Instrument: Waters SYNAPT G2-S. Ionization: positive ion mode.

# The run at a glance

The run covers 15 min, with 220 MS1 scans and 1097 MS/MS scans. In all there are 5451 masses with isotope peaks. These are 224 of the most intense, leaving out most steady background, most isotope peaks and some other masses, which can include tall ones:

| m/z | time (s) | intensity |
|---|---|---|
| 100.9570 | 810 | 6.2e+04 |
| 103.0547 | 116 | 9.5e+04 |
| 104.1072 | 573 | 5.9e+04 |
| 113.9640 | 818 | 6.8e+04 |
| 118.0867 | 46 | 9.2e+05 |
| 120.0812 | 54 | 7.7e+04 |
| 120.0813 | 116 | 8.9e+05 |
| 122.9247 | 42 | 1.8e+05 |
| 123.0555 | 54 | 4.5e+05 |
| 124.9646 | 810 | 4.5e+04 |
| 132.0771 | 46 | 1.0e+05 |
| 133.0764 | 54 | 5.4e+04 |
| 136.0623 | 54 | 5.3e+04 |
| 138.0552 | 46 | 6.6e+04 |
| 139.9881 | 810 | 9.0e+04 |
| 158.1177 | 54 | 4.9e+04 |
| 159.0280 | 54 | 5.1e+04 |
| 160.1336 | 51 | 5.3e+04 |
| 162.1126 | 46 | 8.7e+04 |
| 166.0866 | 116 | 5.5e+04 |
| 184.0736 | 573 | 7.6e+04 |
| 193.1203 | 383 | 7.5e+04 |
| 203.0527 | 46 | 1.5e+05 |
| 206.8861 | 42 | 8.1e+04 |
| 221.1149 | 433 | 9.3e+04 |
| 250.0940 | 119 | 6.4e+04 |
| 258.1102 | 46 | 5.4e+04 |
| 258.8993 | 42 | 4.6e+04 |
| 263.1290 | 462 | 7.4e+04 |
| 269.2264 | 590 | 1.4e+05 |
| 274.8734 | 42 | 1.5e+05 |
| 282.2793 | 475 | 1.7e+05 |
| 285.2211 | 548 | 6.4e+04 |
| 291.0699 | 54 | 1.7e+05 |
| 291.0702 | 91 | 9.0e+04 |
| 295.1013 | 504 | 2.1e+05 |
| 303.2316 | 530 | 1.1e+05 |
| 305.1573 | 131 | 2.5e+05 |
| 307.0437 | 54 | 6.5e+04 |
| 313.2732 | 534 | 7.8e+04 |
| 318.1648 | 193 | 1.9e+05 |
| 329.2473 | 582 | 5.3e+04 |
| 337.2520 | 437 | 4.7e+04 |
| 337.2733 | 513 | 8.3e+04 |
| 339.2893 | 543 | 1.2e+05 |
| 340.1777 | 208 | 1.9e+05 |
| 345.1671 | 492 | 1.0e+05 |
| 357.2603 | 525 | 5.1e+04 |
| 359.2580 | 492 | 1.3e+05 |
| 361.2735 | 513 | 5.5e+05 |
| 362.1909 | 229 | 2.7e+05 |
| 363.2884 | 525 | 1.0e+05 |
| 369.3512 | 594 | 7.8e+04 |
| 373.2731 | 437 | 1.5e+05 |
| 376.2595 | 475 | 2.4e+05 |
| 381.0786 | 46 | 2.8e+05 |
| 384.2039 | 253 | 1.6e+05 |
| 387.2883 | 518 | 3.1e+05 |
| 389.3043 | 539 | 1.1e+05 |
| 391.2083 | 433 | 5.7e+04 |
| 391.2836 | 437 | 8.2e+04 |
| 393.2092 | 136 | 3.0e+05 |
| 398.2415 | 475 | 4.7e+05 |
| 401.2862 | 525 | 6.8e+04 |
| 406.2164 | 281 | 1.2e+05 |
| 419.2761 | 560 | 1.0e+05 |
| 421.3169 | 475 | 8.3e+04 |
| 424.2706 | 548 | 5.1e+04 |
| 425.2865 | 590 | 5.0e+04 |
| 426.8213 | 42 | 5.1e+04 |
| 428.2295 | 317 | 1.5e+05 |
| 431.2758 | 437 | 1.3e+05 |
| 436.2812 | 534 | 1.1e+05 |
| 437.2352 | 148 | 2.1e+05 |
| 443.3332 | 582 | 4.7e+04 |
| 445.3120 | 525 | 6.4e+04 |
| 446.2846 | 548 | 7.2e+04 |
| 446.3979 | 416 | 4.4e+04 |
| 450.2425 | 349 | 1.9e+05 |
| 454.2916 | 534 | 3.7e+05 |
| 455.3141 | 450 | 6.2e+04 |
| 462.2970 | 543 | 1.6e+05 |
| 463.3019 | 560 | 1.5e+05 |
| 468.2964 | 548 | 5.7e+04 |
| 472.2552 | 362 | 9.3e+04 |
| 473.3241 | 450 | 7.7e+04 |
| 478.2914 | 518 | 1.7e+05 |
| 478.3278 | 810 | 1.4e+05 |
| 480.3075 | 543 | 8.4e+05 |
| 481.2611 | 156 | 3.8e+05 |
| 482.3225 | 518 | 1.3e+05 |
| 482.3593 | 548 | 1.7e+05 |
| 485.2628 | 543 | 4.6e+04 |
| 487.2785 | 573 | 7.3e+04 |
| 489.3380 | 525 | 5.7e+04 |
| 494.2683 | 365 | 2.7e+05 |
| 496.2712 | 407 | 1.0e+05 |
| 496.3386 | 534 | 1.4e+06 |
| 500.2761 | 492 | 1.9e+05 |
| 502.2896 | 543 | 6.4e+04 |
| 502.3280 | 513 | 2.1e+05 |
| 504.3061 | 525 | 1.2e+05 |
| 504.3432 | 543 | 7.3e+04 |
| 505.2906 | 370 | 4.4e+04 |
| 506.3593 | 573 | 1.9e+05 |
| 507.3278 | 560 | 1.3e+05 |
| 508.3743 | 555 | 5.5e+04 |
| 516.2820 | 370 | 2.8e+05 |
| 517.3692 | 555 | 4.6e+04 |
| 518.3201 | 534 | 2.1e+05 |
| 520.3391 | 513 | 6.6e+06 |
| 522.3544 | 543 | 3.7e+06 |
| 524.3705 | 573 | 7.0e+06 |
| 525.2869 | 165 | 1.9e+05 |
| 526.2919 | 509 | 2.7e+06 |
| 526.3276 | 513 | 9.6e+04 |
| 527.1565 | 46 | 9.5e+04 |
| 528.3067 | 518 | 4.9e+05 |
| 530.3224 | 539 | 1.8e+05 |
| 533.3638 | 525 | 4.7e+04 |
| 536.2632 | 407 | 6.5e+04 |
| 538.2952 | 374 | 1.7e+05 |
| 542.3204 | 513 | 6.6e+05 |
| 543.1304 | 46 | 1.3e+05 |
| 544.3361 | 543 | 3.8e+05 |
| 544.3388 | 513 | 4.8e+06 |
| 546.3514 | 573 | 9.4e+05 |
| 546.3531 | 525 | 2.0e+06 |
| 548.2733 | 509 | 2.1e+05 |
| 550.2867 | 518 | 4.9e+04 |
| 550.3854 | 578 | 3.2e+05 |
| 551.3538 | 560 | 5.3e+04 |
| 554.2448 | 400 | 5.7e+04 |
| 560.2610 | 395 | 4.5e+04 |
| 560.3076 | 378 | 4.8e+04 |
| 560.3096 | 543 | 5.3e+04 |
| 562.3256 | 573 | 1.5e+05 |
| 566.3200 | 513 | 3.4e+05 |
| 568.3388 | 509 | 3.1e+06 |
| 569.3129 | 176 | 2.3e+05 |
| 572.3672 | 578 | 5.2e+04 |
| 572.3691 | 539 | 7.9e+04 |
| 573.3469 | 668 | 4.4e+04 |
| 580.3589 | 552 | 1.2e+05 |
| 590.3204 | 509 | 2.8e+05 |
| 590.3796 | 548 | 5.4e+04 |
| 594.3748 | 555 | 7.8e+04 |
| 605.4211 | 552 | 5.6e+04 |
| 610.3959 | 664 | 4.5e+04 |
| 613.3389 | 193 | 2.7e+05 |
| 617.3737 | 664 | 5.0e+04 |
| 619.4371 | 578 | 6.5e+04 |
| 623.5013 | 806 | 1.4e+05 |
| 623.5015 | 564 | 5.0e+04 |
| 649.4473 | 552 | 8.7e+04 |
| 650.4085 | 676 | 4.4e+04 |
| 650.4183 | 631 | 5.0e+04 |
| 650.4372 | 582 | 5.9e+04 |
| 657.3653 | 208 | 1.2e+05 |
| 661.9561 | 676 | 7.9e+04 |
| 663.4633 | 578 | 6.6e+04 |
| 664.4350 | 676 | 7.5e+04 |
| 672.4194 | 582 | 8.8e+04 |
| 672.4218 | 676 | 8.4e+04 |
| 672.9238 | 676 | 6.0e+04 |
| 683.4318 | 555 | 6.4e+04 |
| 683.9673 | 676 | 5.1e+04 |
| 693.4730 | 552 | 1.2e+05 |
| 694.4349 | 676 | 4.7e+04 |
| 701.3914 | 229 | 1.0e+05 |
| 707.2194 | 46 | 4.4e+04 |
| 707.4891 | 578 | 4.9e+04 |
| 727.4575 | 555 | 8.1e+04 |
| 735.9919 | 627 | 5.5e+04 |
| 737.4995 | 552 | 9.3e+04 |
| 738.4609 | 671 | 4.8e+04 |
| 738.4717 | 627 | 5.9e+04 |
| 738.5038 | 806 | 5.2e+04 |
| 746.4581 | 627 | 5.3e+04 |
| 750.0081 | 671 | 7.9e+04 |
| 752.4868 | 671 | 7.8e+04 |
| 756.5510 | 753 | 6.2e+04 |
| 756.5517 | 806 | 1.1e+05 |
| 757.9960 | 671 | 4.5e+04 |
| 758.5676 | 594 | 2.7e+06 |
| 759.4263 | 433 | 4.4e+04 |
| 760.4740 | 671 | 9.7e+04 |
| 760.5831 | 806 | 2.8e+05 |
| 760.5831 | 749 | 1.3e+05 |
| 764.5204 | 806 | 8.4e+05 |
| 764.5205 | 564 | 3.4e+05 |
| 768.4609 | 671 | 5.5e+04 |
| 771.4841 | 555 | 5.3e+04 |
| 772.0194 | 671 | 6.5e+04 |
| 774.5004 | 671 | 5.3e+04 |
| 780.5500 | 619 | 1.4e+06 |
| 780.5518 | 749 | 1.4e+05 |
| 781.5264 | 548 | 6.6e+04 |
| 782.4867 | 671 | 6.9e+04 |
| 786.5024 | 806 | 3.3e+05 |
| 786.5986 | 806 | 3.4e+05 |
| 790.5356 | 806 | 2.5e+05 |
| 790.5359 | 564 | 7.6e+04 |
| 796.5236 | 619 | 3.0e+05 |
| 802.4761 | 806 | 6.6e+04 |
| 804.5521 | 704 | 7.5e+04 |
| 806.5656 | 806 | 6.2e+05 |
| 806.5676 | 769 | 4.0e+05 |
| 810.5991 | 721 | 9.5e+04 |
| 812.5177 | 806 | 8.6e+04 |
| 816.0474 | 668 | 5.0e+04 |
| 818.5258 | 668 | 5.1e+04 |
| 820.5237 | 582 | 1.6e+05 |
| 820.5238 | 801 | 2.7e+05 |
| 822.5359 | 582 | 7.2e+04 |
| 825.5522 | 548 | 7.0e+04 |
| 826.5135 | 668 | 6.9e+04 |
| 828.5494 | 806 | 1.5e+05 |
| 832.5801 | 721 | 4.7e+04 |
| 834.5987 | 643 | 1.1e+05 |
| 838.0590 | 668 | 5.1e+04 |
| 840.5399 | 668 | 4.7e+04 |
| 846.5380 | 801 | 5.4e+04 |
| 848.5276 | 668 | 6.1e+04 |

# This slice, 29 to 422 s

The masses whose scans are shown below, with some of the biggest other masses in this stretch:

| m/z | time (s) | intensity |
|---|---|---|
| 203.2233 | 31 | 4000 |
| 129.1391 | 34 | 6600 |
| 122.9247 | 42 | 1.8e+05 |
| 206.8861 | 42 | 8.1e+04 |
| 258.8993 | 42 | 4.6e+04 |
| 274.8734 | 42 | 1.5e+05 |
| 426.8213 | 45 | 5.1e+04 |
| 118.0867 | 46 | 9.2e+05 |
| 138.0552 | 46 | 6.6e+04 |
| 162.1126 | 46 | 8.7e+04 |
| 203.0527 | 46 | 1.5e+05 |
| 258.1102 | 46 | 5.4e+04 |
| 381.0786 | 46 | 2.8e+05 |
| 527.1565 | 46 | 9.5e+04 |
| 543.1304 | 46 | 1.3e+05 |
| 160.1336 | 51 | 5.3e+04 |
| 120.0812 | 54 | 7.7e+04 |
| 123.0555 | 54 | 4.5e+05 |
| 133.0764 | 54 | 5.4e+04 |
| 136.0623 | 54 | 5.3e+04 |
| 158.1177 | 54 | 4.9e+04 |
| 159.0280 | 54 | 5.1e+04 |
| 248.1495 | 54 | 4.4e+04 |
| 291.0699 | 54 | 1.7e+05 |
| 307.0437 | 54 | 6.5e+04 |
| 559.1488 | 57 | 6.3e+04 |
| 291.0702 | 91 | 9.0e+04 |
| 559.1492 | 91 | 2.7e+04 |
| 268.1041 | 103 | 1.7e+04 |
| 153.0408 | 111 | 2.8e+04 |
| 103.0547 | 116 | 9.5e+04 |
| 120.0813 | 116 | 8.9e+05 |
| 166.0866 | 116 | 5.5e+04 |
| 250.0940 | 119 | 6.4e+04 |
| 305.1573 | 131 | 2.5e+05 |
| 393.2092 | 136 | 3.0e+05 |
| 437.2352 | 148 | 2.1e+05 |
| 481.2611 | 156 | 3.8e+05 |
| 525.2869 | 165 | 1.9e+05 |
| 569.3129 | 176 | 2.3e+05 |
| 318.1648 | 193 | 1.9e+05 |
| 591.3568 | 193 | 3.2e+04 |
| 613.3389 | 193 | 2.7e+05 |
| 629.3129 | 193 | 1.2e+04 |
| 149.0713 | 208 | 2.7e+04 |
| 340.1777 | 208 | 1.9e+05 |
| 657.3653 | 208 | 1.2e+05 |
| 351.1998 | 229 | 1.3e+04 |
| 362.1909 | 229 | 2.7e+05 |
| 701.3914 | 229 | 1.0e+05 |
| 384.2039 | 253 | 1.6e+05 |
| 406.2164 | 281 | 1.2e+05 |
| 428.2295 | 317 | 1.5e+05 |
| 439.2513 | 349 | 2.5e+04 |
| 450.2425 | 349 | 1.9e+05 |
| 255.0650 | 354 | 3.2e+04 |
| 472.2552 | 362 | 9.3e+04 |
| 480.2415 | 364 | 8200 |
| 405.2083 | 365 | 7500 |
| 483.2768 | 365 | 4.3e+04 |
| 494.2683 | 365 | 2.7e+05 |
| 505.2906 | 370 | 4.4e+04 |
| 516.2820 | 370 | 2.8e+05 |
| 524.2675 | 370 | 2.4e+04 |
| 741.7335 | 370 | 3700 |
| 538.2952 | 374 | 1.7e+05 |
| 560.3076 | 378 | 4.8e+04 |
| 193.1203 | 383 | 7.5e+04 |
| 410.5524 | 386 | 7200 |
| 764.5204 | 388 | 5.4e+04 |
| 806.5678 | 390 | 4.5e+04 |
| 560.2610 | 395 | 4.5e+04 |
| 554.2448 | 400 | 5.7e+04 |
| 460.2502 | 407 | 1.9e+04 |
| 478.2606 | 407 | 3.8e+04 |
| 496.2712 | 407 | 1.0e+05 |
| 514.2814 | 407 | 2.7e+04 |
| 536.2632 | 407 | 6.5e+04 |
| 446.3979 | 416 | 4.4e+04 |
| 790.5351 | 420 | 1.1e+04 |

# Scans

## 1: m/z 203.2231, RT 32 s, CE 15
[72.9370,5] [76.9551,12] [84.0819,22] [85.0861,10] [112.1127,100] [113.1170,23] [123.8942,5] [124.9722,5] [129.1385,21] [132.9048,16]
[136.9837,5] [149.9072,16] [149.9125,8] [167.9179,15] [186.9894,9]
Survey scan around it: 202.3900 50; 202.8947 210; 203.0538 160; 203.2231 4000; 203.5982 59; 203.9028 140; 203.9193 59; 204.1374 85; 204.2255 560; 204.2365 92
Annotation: Ion formula probably C10H27N4+. The call may need more than this one scan. Some main peaks are unassigned, so the spectrum may be mixed.

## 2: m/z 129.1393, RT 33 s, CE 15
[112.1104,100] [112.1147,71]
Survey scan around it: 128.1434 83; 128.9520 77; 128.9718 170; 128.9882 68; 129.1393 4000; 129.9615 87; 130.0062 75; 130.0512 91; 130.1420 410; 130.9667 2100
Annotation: Ion formula probably C7H17N2+. A better scan would help confirm this.

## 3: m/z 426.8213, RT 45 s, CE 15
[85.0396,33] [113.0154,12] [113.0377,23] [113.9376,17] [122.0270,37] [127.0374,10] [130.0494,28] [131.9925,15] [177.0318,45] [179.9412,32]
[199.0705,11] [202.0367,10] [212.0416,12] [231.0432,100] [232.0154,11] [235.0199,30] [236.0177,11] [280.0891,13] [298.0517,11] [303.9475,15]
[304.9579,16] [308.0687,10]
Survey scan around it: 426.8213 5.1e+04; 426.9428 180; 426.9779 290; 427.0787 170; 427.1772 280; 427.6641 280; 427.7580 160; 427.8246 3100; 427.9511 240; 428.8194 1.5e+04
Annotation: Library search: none. No formula scored well.

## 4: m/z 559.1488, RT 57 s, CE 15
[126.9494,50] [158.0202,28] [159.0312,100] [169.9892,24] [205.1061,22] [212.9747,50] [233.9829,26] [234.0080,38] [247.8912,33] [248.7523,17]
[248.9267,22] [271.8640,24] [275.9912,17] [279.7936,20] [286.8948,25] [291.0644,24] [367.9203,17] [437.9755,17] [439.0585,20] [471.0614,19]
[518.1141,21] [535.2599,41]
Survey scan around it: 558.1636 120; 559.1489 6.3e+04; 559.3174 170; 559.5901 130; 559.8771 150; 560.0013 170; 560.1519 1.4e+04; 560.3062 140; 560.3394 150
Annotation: Ion formula probably C20H24N8NaO10+. Another ion of the same compound would help confirm this.

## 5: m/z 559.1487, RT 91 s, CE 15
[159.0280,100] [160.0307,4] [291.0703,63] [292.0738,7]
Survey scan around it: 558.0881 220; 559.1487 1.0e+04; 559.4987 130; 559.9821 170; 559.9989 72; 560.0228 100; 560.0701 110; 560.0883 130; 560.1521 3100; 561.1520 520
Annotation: The ion is C20H24N8NaO10+. (p = 0.99). Class: Purine nucleosides.
Annotated peaks:
  159.0280 = C5H4N4NaO+

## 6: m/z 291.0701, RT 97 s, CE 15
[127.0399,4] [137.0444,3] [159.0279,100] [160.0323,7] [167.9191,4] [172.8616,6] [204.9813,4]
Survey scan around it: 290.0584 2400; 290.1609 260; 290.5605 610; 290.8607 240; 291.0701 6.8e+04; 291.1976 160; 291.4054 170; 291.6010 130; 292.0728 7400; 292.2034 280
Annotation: [M+Na]+ of C10H12N4O5, probably Inosine, O=c1nc[nH]c2c1ncn2C1OC(CO)C(O)C1O. (p = 0.85). Class: Purine nucleosides. Another ion of the same compound would help confirm this.
Annotated peaks:
  159.0279 = C5H4N4NaO+

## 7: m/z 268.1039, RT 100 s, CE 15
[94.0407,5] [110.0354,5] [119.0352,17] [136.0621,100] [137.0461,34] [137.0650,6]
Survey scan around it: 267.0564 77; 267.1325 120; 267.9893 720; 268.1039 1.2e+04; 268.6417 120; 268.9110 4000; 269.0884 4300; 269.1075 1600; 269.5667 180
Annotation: C10H13N5O4, seen as [M+H]+. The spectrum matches Adenosine, Nc1ncnc2c1ncn2C1OC(CO)C(O)C1O (MSI level 2). Stereochemistry is not determined. Belongs to Nucleosides, nucleotides, and analogues > Purine nucleosides.
Annotated peaks:
  94.0407 = C4H4N3+
  136.0621 = C5H6N5+ protonated adenine
  137.0461 = C5H5N4O+

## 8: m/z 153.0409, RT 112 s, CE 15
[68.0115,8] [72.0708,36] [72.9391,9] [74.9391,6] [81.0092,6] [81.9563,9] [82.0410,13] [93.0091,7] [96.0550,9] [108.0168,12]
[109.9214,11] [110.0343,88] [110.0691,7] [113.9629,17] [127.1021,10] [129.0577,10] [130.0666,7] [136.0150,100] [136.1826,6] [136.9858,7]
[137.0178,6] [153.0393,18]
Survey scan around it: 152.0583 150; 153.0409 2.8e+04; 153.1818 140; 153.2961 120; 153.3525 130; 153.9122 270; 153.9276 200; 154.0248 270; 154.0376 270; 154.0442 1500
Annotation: Likely formula C5H4N4O2 ([M+H]+, ion C5H5N4O2+). (p = 0.90).
Annotated peaks:
  81.0092 = C3HN2O+ (C2H4N2O lost)
  82.0410 = C3H4N3+ (C2HNO2 lost)
  93.0091 = C4HN2O+ (CH4N2O lost)
  110.0343 = C4H4N3O+ (HNCO lost)
  153.0393 = C5H5N4O2+ (precursor)
Possible structures for C5H4N4O2 [M+H]+ (probability):
  Oxypurinol, O=c1nc2[nH][nH]cc-2c(=O)[nH]1: 0.28
  not listed: 0.72

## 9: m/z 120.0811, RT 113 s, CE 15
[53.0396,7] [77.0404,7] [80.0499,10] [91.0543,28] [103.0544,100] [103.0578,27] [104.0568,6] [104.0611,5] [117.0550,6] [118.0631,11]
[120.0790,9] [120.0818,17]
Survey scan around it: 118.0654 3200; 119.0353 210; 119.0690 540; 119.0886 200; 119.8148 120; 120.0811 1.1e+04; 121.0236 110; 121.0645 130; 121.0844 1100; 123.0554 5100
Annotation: The ion is C8H10N+. May be an in-source fragment. (p = 0.92).
Annotated peaks:
  53.0396 = C4H5+ (C4H5N lost)
  80.0499 = C5H6N+ (C3H4 lost)
  91.0543 = C7H7+ (CH3N lost)
  103.0544 = C8H7+ (NH3 lost)
  120.0818 = C8H10N+ (precursor)

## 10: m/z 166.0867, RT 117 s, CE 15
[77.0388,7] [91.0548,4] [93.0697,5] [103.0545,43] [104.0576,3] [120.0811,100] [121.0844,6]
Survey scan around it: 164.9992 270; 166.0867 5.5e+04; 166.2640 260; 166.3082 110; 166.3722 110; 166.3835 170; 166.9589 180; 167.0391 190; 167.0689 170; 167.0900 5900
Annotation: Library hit: Phenylalanine; C9H11NO2; [M+H]+; NC(Cc1ccccc1)C(=O)O. (Carboxylic acids and derivatives).
Annotated peaks:
  77.0388 = C6H5+ phenyl
  91.0548 = C7H7+ benzyl/tropylium
  93.0697 = C7H9+ from *Cc1ccccc1
  103.0545 = C8H7+ (CH5NO2 lost)
  120.0811 = C8H10N+ phenylalanine immonium

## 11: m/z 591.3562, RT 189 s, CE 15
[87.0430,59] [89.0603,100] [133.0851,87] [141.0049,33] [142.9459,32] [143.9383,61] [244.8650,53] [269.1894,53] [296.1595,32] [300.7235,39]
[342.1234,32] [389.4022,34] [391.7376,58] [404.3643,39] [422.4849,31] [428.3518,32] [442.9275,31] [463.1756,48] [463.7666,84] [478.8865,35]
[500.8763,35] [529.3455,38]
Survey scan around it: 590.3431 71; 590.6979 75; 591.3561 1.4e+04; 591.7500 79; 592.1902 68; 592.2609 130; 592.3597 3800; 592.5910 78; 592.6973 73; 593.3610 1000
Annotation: Tentatively HO-PEG13-OH, OCCOCCOCCOCCOCCOCCOCCOCCOCCOCCOCCOCCOCCO or a related isomer (C26H54O14, [M+H]+). Some main peaks are unassigned, so the spectrum may be mixed.

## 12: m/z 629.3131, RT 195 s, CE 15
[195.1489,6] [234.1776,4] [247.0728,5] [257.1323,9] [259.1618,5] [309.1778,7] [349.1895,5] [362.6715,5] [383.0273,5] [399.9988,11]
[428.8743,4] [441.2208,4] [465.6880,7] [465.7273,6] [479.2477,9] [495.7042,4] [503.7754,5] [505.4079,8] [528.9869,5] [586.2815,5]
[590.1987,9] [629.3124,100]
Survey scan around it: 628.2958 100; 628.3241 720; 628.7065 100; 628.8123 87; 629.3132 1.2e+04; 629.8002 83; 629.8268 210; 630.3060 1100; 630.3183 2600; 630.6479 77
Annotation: Comes out with scan 11, and the two masses fit one molecule, C26H54O14, as [M+H]+ there and [M+K]+ here. The ion is then C26H54KO14+.

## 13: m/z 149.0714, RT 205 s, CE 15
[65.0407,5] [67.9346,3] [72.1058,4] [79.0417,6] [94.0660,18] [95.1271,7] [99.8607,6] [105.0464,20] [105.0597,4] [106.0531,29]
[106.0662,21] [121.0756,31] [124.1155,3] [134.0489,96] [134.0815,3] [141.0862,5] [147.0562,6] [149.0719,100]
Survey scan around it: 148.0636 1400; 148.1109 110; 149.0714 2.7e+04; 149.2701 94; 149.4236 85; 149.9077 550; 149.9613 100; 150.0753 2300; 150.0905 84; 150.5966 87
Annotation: Likely formula C8H8N2O ([M+H]+, ion C8H9N2O+). (p = 0.94).
Annotated peaks:
  94.0660 = C6H8N+ (C2HNO lost)
  106.0531 = C6H6N2+•
  106.0662 = C7H8N+ (HNCO lost)
  121.0756 = C7H9N2+ (CO lost)
  134.0489 = C7H6N2O+•
  149.0719 = C8H9N2O+ (precursor)
Possible structures for C8H8N2O [M+H]+ (probability):
  5-methyl-1,3-dihydrobenzimidazol-2-one, Cc1ccc2[nH]c(=O)[nH]c2c1: 0.50
  4-methyl-1,3-dihydrobenzimidazol-2-one, Cc1cccc2[nH]c(=O)[nH]c12: 0.09
  not listed: 0.41

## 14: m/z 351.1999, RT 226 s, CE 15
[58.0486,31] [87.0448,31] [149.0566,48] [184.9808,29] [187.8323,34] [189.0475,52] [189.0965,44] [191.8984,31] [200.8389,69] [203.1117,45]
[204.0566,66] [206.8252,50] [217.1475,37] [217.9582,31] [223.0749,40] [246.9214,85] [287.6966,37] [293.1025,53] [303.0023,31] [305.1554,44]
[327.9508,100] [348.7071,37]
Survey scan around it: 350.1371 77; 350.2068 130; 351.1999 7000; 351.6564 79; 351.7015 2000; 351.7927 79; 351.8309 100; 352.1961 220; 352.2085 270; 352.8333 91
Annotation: Likely multiply charged ion. Another ion of the same compound would help confirm this. (p = 0.90)

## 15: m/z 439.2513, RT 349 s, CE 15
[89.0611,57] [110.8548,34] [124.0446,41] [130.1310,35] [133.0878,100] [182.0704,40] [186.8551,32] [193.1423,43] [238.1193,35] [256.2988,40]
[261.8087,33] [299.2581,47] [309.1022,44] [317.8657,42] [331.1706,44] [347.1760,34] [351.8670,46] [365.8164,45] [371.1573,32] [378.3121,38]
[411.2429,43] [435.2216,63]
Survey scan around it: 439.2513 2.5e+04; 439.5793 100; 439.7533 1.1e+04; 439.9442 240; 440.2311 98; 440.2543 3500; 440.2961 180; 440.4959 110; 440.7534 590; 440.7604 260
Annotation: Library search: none. No formula scored well.

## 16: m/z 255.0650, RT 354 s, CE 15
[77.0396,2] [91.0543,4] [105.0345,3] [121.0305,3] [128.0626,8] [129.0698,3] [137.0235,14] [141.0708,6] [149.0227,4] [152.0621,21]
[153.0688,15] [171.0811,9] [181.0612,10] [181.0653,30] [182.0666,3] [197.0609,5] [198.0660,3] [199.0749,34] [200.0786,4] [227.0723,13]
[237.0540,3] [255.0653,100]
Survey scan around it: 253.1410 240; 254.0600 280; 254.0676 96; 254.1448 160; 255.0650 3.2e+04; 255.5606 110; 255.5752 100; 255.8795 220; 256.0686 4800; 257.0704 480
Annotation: Tentative: Daidzein (C15H10O4, [M+H]+), O=c1c(-c2ccc(O)cc2)coc2cc(O)ccc12, or a close isomer. Class: Isoflavonoids.
Annotated peaks:
  77.0396 = C6H5+
  91.0543 = C7H7+
  105.0345 = C7H5O+
  128.0626 = C10H8+•
  137.0235 = C7H5O3+
  141.0708 = C11H9+
  149.0227 = C8H5O3+
  152.0621 = C12H8+•
  171.0811 = C12H11O+ (C3O3 lost)
  181.0653 = C13H9O+ (C2H2O3 lost)
  197.0609 = C13H9O2+ (C2H2O2 lost)
  199.0749 = C13H11O2+ (C2O2 lost)
  227.0723 = C14H11O3+ (CO lost)
  237.0540 = C15H9O3+ (H2O lost)
  255.0653 = C15H11O4+ (precursor)

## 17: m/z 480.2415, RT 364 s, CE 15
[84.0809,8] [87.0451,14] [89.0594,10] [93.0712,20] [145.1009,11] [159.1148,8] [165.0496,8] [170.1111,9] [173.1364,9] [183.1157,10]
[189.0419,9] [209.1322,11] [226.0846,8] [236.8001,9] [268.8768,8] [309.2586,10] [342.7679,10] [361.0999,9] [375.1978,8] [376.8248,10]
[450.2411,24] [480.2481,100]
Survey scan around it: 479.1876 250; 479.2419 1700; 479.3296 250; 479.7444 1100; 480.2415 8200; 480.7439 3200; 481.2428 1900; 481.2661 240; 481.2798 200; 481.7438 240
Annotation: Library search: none. No formula scored well.

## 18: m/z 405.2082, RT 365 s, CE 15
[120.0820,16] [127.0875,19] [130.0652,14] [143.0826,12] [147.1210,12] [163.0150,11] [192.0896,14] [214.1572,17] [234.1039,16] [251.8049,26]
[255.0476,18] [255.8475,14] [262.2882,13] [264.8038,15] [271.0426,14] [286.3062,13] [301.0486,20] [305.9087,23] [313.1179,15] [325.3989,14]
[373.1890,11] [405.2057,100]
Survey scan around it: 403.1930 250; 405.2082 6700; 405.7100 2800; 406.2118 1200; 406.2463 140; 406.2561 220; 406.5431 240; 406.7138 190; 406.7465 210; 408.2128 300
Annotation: Likely multiply charged ion. Another ion of the same compound would help confirm this. (p = 0.90)

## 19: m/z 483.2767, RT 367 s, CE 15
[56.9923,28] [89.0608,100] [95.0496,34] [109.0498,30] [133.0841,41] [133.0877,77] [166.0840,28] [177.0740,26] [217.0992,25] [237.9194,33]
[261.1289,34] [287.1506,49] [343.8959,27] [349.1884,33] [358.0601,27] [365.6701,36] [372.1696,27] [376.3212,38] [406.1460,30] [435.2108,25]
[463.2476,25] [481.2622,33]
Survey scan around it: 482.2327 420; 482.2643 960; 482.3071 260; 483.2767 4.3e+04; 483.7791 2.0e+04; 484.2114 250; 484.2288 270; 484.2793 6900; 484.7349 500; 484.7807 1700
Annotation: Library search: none. No formula scored well.

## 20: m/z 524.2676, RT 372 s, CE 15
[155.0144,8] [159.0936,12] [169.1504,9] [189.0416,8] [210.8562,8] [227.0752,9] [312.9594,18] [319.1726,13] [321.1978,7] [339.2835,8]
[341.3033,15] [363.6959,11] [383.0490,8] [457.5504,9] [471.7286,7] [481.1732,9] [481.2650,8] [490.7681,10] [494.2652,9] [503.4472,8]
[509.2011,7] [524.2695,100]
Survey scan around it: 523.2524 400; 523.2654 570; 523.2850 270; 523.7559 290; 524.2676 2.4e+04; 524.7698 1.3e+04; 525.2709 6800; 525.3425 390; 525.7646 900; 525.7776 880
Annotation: Ion formula probably C25H43NNaO7S+. A better scan would help confirm this.

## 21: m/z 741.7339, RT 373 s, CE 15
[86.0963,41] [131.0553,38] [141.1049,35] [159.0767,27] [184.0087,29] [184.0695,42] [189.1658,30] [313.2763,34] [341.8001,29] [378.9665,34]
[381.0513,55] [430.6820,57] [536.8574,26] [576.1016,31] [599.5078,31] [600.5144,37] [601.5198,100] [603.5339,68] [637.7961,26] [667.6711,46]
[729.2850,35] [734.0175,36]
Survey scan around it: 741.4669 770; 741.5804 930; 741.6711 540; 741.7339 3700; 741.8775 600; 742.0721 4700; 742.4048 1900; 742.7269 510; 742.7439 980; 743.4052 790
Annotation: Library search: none. No formula scored well. The spectrum may be mixed.

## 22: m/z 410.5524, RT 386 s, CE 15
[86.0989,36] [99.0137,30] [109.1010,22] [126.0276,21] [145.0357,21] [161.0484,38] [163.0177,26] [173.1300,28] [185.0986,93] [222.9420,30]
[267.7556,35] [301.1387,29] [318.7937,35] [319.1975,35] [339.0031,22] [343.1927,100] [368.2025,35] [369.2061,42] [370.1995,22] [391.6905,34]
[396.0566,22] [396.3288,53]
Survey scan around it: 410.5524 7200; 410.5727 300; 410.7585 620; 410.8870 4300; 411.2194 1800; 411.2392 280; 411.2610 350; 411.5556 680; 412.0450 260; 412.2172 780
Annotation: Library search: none. No formula scored well. The spectrum may be mixed.

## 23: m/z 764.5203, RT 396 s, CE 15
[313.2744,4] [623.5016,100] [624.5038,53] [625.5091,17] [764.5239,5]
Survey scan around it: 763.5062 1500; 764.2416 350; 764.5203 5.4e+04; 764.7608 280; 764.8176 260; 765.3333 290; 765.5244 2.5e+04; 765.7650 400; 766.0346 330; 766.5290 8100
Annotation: Fragments are those of a phosphatidylethanolamine. Mass fits PE 38:6, C43H74NO8P, as [M+H]+. Sum composition; the individual chains are not resolved.
Annotated peaks:
  313.2744 = C19H37O3+
  764.5239 = C43H75NO8P+ (precursor)

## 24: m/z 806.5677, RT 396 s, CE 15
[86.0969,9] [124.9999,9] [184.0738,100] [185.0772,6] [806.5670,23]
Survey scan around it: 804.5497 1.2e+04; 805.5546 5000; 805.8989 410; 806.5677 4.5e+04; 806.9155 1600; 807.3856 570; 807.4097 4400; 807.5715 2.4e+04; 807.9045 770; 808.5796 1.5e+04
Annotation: Fragments are those of a phosphatidylcholine. Mass fits PC 38:6, C46H80NO8P, as [M+H]+. Only the total of carbons and double bonds is known.
Annotated peaks:
  86.0969 = C5H12N+
  124.9999 = C2H6O4P+
  184.0738 = C5H15NO4P+
  806.5670 = C46H81NO8P+ (precursor)

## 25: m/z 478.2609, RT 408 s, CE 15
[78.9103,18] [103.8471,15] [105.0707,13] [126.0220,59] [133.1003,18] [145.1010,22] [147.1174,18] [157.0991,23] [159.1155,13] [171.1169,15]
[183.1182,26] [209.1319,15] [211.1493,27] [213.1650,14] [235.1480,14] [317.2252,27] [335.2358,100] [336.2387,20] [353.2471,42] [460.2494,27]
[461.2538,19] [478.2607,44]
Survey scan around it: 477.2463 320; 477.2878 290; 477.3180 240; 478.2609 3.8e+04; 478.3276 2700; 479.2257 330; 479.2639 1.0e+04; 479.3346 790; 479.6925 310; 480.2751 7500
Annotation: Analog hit: taurohyocholic acid | CC(CCC(=O)NCCS(=O)(=O)O)C1CCC2C3C(O)C(O)C4CC(O)CCC4(C)C3CCC12C | [M+H-2H2O]+ | delta -2.0157 | -H2. Ion formula C26H40NO5S+. Treat the relationship as a lead only.
Annotated peaks:
  105.0707 = C8H9+
  126.0220 = C2H8NO3S+
  145.1010 = C11H13+
  147.1174 = C11H15+
  171.1169 = C13H15+
  183.1182 = C14H15+
  209.1319 = C16H17+
  211.1493 = C16H19+
  213.1650 = C16H21+
  317.2252 = C24H29+
  335.2358 = C24H31O+
  353.2471 = C24H33O2+
  478.2607 = C26H40NO5S+ (precursor)

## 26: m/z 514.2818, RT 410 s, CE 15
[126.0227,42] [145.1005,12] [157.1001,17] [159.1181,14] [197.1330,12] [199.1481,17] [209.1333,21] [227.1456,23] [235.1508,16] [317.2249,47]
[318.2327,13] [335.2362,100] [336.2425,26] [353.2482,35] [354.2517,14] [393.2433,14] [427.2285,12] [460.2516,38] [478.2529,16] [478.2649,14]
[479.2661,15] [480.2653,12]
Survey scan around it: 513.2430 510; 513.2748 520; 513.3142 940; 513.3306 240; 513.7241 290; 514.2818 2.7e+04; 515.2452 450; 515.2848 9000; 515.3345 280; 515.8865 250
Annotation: [M+H]+ of C26H43NO7S; best candidate, uncertain: 7-oxo-taurodeoxycholate, CC(CCC(=O)NCCS(=O)(=O)O)C1CCC2C3C(=O)CC4CC(O)CCC4(C)C3CC(O)C12C. (p = 0.64). Class: Steroids and steroid derivatives.
Annotated peaks:
  126.0227 = C2H8NO3S+
  145.1005 = C11H13+
  159.1181 = C12H15+
  197.1330 = C15H17+
  199.1481 = C15H19+
  209.1333 = C16H17+
  227.1456 = C13H23OS+
  235.1508 = C15H23S+
  335.2362 = C24H31O+
  353.2482 = C24H33O2+
  460.2516 = C26H38NO4S+ (3 H2O lost)
  478.2649 = C26H40NO5S+ (2 H2O lost)
Possible structures for C26H43NO7S [M+H]+ (probability):
  7-oxo-taurodeoxycholate, CC(CCC(=O)NCCS(=O)(=O)O)C1CCC2C3C(=O)CC4CC(O)CCC4(C)C3CC(O)C12C: 0.64
  not listed: 0.36

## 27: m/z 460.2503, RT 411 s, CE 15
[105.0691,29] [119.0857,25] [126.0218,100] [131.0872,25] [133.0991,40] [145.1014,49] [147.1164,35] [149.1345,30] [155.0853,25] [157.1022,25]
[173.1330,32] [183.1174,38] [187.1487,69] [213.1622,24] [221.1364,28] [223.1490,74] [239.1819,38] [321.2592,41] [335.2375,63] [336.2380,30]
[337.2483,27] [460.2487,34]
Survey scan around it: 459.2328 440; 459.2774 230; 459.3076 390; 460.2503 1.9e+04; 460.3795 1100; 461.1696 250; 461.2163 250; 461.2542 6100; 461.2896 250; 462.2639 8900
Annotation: Appears at about the same time as scan 26, whose fragments include this mass, so it may be a piece formed before the scan. Going by this scan only: Ion formula probably C26H38NO4S+. Another ion of the same compound would help confirm this. (p = 0.89).
Annotated peaks:
  119.0857 = C9H11+
  126.0218 = C2H8NO3S+
  145.1014 = C11H13+
  147.1164 = C11H15+
  155.0853 = C12H11+
  157.1022 = C12H13+
  173.1330 = C13H17+
  183.1174 = C14H15+
  187.1487 = C14H19+
  223.1490 = C17H19+
  239.1819 = C15H27S+
  321.2592 = C24H33+
  335.2375 = C24H31O+
  460.2487 = C26H38NO4S+ (precursor)

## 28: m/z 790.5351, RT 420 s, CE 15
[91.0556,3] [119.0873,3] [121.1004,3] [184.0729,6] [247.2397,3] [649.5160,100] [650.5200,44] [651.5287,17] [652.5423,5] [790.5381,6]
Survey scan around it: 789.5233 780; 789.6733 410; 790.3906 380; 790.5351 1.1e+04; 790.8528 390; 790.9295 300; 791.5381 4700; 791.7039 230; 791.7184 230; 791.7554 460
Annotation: The ion is C45H77NO8P+.

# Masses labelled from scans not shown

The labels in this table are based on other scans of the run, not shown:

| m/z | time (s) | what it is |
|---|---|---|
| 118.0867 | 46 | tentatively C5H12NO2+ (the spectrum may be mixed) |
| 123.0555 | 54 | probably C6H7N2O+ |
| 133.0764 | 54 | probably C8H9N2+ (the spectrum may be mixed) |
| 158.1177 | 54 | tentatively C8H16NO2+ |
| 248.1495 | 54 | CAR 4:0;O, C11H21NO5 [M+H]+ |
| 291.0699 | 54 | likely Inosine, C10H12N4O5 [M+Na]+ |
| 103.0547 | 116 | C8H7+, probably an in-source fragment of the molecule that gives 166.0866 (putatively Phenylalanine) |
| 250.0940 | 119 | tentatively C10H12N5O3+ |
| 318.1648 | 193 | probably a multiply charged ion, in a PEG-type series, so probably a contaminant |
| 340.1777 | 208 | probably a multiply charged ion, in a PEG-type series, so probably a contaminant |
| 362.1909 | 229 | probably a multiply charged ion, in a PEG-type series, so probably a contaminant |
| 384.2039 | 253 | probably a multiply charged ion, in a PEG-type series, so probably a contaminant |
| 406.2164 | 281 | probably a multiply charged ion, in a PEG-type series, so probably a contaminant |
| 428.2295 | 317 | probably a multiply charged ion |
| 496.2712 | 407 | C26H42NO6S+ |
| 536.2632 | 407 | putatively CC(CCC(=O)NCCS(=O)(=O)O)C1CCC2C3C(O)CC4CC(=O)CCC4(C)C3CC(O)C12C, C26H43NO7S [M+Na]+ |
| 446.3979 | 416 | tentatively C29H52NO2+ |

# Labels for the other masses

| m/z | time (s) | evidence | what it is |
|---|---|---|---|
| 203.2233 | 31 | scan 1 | tentatively C10H27N4+ (the spectrum may be mixed) |
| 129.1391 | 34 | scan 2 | tentatively C7H17N2+ |
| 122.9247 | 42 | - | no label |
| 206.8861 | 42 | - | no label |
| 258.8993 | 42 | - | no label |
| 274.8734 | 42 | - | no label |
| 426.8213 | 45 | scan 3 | no label |
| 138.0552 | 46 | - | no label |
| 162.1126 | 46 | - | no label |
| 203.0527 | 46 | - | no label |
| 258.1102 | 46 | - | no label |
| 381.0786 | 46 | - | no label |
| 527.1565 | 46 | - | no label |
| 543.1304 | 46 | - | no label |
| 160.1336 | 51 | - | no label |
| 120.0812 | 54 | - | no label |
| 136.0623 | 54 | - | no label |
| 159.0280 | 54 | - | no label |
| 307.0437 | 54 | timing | probably [M+K]+ of the molecule that gives 291.0699 (likely Inosine) |
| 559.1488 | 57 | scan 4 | tentatively C20H24N8NaO10+ |
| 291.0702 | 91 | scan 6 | likely Inosine, C10H12N4O5 [M+Na]+ |
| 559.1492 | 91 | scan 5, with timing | probably [2M+Na]+ of the molecule that gives 291.0702 (likely Inosine) |
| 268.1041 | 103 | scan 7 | putatively Adenosine, C10H13N5O4 [M+H]+ |
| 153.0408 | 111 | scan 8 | probably C5H4N4O2 [M+H]+ |
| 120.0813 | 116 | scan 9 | C8H10N+ |
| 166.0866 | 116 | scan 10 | putatively Phenylalanine, C9H11NO2 [M+H]+ |
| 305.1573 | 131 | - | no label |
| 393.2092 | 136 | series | probably an ethoxylated polymer, one of a series 44.026 Da apart in neutral mass |
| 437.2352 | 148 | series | probably an ethoxylated polymer, one of a series 44.026 Da apart in neutral mass |
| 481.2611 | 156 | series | probably an ethoxylated polymer, one of a series 44.026 Da apart in neutral mass |
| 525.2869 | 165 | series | probably an ethoxylated polymer, one of a series 44.026 Da apart in neutral mass |
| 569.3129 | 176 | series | probably an ethoxylated polymer, one of a series 44.026 Da apart in neutral mass |
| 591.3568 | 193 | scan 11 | tentatively HO-PEG13-OH or an isomer, C26H54O14 [M+H]+ (the spectrum may be mixed), usually a lab contaminant |
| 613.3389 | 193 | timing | probably [M+Na]+ of the molecule that gives 591.3568 (tentatively HO-PEG13-OH or an isomer), usually a lab contaminant |
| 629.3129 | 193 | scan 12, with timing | probably [M+K]+ of the molecule that gives 591.3568 (tentatively HO-PEG13-OH or an isomer), usually a lab contaminant |
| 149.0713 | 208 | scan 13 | probably C8H8N2O [M+H]+ |
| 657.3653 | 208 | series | probably an ethoxylated polymer, one of a series 44.026 Da apart in neutral mass |
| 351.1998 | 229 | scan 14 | probably a multiply charged ion |
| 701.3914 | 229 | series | probably an ethoxylated polymer, one of a series 44.026 Da apart in neutral mass |
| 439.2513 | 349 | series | probably an ethoxylated polymer, one of a series 44.026 Da apart in neutral mass |
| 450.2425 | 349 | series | probably an ethoxylated polymer, one of a series 44.026 Da apart in neutral mass |
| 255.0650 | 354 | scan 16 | tentatively Daidzein or an isomer, C15H10O4 [M+H]+ |
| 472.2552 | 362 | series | probably an ethoxylated polymer, one of a series 44.026 Da apart in neutral mass |
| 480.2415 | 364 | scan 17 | no label |
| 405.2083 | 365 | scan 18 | probably a multiply charged ion |
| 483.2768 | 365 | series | probably an ethoxylated polymer, one of a series 44.026 Da apart in neutral mass |
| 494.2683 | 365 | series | probably an ethoxylated polymer, one of a series 44.026 Da apart in neutral mass |
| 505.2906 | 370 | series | probably an ethoxylated polymer, one of a series 44.026 Da apart in neutral mass |
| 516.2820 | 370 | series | probably an ethoxylated polymer, one of a series 44.026 Da apart in neutral mass |
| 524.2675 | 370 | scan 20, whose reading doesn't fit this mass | no label |
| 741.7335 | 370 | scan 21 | no label |
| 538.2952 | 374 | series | probably an ethoxylated polymer, one of a series 44.026 Da apart in neutral mass |
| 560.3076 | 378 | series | probably an ethoxylated polymer, one of a series 44.026 Da apart in neutral mass |
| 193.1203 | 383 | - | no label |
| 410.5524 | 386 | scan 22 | no label |
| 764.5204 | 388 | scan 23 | PE 38:6, C43H74NO8P [M+H]+ |
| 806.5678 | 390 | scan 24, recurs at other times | PC 38:6, C46H80NO8P [M+H]+ (perhaps background, or a peak's tail) |
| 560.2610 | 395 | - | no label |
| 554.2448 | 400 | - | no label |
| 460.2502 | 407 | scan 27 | tentatively C26H38NO4S+ |
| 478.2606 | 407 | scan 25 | C26H40NO5S+ |
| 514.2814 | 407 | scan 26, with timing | tentatively 7-oxo-taurodeoxycholate, C26H43NO7S [M+H]+, though it may just be [M+H]+ of the molecule that gives 536.2632 (C26H43NO7S) |
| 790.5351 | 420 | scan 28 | probably C45H77NO8P+ |

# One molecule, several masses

- At 54 s, 2 masses probably come from one molecule, likely Inosine (C10H12N4O5): 291.0699 [M+Na]+ and 307.0437 [M+K]+.
- At 91 s, 2 masses probably come from one molecule, likely Inosine (C10H12N4O5): 291.0702 [M+Na]+ and 559.1492 [2M+Na]+.
- At 116 s, 2 masses probably come from one molecule, putatively Phenylalanine (C9H11NO2): 166.0866 [M+H]+ and 103.0547 fragment.
- At 193 s, 3 masses probably come from one molecule, tentatively HO-PEG13-OH or an isomer (C26H54O14), usually a lab contaminant: 591.3568 [M+H]+, 613.3389 [M+Na]+ and 629.3129 [M+K]+.